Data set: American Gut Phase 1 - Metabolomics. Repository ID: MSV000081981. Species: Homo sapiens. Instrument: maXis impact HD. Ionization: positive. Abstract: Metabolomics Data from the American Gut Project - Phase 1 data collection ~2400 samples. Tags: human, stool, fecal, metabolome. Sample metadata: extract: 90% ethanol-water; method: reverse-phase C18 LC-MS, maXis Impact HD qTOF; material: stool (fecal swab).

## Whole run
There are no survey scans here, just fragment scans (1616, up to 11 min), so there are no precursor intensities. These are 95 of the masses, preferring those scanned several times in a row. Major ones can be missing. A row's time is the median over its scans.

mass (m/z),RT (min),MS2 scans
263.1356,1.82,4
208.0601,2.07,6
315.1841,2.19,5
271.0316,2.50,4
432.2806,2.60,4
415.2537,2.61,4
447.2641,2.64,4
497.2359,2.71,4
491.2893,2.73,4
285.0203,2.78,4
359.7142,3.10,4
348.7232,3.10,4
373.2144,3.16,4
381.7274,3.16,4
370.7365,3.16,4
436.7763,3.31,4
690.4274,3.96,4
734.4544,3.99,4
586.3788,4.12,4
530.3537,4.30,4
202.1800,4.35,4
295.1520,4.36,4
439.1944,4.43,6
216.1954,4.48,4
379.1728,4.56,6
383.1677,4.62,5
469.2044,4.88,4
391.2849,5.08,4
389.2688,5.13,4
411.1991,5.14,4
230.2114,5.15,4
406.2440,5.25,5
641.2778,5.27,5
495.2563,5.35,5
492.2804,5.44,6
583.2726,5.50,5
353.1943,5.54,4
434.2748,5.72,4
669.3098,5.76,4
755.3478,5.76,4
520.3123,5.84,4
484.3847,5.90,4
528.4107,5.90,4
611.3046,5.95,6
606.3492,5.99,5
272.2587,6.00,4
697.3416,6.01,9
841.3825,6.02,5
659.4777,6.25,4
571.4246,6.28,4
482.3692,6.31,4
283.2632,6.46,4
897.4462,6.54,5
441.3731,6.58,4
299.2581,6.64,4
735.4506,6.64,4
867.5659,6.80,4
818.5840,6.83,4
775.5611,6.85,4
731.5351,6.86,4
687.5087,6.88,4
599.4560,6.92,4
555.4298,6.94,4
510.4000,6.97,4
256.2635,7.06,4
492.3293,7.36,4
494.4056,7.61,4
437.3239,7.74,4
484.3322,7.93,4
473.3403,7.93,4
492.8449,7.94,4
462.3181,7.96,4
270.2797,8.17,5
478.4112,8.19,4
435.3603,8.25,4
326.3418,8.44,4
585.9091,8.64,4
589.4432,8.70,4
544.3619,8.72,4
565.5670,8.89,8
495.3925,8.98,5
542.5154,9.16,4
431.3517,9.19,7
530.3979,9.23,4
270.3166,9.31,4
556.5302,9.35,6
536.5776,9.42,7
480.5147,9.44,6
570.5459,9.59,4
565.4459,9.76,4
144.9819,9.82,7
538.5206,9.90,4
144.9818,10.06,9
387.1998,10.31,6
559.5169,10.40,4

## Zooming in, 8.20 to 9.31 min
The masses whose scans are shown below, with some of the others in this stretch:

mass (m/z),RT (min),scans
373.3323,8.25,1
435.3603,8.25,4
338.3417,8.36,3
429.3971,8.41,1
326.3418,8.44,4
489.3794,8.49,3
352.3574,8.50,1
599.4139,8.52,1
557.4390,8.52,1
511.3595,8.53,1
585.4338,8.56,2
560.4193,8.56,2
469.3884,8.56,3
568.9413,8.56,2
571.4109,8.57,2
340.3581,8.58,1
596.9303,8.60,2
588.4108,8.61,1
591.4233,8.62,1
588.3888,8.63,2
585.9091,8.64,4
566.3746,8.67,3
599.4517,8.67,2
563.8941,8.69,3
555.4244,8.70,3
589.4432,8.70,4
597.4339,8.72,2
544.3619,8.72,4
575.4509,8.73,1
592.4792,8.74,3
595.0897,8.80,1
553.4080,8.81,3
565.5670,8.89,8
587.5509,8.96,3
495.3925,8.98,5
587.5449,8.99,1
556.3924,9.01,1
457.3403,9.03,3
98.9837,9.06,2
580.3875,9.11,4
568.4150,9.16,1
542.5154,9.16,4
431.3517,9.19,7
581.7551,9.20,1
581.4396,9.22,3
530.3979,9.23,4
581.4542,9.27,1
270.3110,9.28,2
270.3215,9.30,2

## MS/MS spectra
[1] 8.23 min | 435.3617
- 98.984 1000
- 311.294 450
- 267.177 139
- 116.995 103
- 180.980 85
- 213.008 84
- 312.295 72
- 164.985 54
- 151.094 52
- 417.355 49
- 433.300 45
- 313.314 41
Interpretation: Tentative composition C24H52O4P+. Estimated probability 0.61.
Structure candidates for C24H51O4P [M+H]+, most likely first:
- didodecyl hydrogen phosphate, CCCCCCCCCCCCOP(=O)(O)OCCCCCCCCCCCC: 0.49
- none of these: 0.51
Fragment ions:
- 98.984 H4O4P+

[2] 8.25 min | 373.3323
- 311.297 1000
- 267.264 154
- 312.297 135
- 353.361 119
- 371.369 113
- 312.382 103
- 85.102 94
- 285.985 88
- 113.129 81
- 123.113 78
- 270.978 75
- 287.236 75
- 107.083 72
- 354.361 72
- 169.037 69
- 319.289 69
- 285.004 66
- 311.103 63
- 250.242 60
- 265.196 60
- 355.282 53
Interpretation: Ion C22H45O4+, likely [M+H]+ of C22H44O4; structure open.

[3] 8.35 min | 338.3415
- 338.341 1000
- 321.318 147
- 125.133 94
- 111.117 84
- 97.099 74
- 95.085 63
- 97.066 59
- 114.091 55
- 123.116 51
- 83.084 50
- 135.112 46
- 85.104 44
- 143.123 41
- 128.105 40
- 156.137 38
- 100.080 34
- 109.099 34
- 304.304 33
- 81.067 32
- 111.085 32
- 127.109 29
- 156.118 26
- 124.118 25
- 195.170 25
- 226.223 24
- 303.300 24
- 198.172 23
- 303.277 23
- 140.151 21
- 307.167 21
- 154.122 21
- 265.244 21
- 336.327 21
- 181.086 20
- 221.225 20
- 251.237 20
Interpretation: Composition C22H44NO+; not identified further.

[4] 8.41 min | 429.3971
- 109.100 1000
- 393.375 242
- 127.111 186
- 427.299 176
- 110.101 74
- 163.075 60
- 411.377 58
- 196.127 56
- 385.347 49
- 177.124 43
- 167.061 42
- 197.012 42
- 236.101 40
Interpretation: Precursor loses 2 H2O to 393.375. Small ions: 109.100 C8H13+. Formula: undetermined. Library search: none.

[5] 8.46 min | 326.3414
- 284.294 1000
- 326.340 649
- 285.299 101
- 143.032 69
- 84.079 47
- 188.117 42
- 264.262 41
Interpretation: Ion C21H44NO+, likely [M+H]+ of C21H43NO; structure open. This scan alone may not settle the call. Estimated probability 0.92.
Structure candidates for C21H43NO [M+H]+, most likely first:
- N-propan-2-yloctadecanamide, CCCCCCCCCCCCCCCCCC(=O)NC(C)C: 0.11
- none of these: 0.89
Fragment ions:
- 284.294 C18H38NO+ (C3H6 lost)
- 326.340 C21H44NO+ precursor

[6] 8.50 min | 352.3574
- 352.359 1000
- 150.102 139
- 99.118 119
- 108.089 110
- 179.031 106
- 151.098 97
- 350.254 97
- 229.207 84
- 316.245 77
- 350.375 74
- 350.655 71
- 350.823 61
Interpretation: Tentative composition C23H46NO+. This scan alone may not settle the call.

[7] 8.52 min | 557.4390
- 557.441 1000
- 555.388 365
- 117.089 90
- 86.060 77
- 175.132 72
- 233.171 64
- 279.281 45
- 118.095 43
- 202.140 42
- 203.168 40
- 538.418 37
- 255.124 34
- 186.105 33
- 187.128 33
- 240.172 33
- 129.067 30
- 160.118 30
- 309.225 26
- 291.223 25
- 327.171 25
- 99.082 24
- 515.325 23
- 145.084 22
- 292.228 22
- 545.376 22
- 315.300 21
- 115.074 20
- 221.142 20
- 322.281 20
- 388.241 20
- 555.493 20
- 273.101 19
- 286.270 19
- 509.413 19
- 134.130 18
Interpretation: Tentative composition C30H62NaO7+. This ion alone may not settle the call.

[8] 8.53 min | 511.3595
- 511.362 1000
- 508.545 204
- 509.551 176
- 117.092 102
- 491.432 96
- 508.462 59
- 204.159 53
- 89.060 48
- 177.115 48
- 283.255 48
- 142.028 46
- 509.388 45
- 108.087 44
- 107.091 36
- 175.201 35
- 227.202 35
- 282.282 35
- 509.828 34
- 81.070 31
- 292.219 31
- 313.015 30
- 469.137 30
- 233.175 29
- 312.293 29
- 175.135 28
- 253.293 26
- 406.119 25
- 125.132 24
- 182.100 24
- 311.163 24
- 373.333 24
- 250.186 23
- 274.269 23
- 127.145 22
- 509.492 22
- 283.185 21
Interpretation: Tentative composition C27H52NaO7+. This ion alone may not settle the call.

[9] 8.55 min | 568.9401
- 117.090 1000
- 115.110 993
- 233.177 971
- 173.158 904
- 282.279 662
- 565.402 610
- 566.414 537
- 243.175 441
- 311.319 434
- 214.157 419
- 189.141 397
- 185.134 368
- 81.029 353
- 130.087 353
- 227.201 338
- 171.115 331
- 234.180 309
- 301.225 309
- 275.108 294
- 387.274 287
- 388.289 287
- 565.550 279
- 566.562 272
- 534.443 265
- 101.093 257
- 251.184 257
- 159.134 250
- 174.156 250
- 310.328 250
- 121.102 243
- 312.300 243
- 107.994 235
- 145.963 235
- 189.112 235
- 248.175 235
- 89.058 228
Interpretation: Small ions: 130.087 C6H12NO2+, 121.102 C9H13+. Formula: undetermined. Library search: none.

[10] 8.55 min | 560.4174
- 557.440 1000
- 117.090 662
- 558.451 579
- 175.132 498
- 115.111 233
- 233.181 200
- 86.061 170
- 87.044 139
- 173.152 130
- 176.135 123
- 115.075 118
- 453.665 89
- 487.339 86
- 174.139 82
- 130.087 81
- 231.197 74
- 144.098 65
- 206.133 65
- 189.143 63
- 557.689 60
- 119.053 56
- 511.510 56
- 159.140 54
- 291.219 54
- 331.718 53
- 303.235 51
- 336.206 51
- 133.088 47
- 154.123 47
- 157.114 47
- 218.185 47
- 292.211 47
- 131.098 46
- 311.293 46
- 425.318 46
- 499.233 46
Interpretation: Small ions: 130.087 C6H12NO2+, 87.044 C4H7O2+. Formula: undetermined. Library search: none.

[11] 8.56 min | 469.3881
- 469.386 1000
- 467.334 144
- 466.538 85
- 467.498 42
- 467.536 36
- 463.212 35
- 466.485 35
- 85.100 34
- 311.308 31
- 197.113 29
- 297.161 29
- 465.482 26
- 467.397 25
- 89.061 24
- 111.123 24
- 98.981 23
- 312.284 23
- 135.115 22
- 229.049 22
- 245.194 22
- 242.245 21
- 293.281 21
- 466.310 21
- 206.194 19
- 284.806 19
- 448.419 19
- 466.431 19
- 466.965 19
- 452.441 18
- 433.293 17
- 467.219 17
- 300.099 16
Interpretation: Tentative composition C26H54NaO5+. This ion alone may not settle the call.

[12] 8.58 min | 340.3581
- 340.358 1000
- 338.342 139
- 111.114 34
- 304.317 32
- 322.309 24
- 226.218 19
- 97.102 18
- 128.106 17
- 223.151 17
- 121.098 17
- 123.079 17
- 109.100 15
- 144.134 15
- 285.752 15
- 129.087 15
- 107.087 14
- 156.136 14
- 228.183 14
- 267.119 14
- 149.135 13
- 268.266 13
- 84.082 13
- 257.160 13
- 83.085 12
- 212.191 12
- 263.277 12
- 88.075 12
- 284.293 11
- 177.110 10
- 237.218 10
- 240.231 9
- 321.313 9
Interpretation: Tentative composition C22H46NO+.

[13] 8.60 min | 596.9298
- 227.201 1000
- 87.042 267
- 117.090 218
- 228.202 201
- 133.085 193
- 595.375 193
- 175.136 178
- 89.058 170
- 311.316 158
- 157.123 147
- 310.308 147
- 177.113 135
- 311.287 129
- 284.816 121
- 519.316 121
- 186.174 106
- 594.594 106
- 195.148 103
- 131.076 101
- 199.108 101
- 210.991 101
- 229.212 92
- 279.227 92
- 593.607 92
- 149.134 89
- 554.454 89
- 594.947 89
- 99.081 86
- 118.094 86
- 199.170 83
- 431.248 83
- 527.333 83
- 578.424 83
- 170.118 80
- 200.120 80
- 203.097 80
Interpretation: Small ions: 170.118 C9H16NO2+, 157.123 C9H17O2+. Formula: undetermined. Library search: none.

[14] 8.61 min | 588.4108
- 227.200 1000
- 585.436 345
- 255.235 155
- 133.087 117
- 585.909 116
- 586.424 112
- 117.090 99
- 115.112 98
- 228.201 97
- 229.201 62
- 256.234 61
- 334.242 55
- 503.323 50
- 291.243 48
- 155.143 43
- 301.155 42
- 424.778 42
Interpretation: Tentative composition C31H58NO9+. This scan alone may not settle the call. Estimated probability 0.71.
Fragment ions:
- 115.112 C7H15O+
- 117.090 C6H13O2+
- 155.143 C10H19O+
- 227.200 C14H27O2+

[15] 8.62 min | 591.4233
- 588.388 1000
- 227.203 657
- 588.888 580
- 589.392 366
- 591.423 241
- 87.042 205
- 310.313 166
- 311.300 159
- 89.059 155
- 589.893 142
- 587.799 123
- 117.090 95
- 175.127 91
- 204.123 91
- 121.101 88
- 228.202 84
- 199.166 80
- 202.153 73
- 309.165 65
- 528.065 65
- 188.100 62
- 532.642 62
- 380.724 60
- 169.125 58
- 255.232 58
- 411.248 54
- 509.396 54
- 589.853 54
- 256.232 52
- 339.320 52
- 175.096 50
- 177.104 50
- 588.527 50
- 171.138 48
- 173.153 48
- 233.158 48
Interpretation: Small ions: 121.101 C9H13+, 89.059 C4H9O2+. Commonly read as 89.059 (polyethylene glycol unit), though other structures fit. Formula: undetermined. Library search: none.

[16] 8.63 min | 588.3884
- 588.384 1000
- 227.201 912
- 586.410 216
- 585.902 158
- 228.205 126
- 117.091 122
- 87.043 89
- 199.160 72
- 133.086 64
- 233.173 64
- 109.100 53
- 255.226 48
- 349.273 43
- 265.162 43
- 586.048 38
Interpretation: Tentative composition C34H54NO7+. This scan alone may not settle the call. Estimated probability 0.79.
Structure candidates for C34H50O7 [M+NH4]+, most likely first:
- carbenoxolone, CC1(C(=O)O)CCC2(C)CCC3(C)C(=CC(=O)C4C5(C)CCC(OC(=O)CCC(=O)O)C(C)(C)C5CCC43C)C2C1: 0.25
- none of these: 0.75
Fragment ions:
- 87.043 C4H7O2+
- 117.091 C6H13O2+
- 227.201 C14H27O2+
- 233.173 C12H25O4+
- 265.162 C12H25O6+
- 349.273 C22H37O3+
- 588.384 C34H54NO7+ precursor

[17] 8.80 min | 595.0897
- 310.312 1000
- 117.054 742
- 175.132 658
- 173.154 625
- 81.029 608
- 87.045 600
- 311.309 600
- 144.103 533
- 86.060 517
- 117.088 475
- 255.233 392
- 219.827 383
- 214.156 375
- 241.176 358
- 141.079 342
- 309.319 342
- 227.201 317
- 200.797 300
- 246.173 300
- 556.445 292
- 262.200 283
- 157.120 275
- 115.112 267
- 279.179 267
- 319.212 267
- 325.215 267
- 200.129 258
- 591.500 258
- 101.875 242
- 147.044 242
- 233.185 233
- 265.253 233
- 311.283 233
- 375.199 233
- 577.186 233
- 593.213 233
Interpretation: Small ions: 173.154 C10H21O2+, 117.054 C5H9O3+, 115.112 C7H15O+, 87.045 C4H7O2+, 86.060 C4H8NO+. Formula: undetermined. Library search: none.

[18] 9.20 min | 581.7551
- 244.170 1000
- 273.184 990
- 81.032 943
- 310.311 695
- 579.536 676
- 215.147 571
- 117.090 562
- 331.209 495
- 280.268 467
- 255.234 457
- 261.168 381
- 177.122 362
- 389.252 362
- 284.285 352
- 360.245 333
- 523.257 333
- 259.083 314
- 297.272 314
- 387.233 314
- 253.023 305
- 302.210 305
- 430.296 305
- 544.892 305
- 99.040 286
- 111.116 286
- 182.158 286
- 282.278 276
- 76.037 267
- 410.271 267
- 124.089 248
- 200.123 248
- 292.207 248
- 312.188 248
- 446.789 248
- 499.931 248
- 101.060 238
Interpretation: Small ions: 111.116 C8H15+, 101.060 C5H9O2+. Formula: undetermined. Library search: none.

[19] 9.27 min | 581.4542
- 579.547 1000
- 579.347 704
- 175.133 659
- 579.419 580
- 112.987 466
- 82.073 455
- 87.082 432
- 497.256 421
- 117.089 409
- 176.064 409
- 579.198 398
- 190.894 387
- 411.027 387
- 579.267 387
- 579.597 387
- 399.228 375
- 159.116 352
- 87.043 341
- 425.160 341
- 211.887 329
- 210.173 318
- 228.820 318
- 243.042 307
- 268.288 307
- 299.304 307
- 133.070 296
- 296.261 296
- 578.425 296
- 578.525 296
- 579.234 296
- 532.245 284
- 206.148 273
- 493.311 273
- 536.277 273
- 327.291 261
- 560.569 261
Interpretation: Small ions: 159.116 C12H15+. Formula: undetermined. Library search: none.

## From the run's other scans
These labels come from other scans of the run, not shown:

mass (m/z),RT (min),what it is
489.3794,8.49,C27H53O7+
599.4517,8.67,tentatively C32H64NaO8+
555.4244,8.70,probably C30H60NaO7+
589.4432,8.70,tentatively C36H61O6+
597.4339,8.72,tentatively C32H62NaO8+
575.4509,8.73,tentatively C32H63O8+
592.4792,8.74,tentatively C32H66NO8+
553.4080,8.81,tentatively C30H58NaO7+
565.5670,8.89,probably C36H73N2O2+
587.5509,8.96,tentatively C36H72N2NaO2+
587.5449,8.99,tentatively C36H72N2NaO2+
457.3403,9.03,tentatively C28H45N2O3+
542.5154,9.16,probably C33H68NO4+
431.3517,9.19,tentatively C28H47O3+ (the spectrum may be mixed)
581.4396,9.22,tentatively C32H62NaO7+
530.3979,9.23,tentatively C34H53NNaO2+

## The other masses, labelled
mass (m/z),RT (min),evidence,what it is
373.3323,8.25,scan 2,probably C22H44O4 [M+H]+
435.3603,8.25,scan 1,tentatively C24H52O4P+
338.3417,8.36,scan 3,probably C22H44NO+
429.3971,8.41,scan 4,no label
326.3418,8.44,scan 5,probably C21H43NO [M+H]+
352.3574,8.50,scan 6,tentatively C23H46NO+
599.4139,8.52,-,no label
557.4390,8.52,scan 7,tentatively C30H62NaO7+
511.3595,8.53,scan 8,tentatively C27H52NaO7+
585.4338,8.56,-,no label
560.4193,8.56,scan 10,no label
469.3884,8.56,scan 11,tentatively C26H54NaO5+
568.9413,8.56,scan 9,no label
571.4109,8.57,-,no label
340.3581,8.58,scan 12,tentatively C22H46NO+
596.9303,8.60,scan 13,no label
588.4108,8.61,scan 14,tentatively C31H58NO9+
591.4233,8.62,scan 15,no label
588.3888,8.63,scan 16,tentatively C34H54NO7+
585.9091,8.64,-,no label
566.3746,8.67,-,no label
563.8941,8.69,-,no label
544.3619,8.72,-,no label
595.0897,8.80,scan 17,no label
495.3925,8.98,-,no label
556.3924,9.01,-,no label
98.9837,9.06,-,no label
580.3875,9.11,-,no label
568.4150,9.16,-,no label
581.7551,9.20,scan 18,no label
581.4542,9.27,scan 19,no label
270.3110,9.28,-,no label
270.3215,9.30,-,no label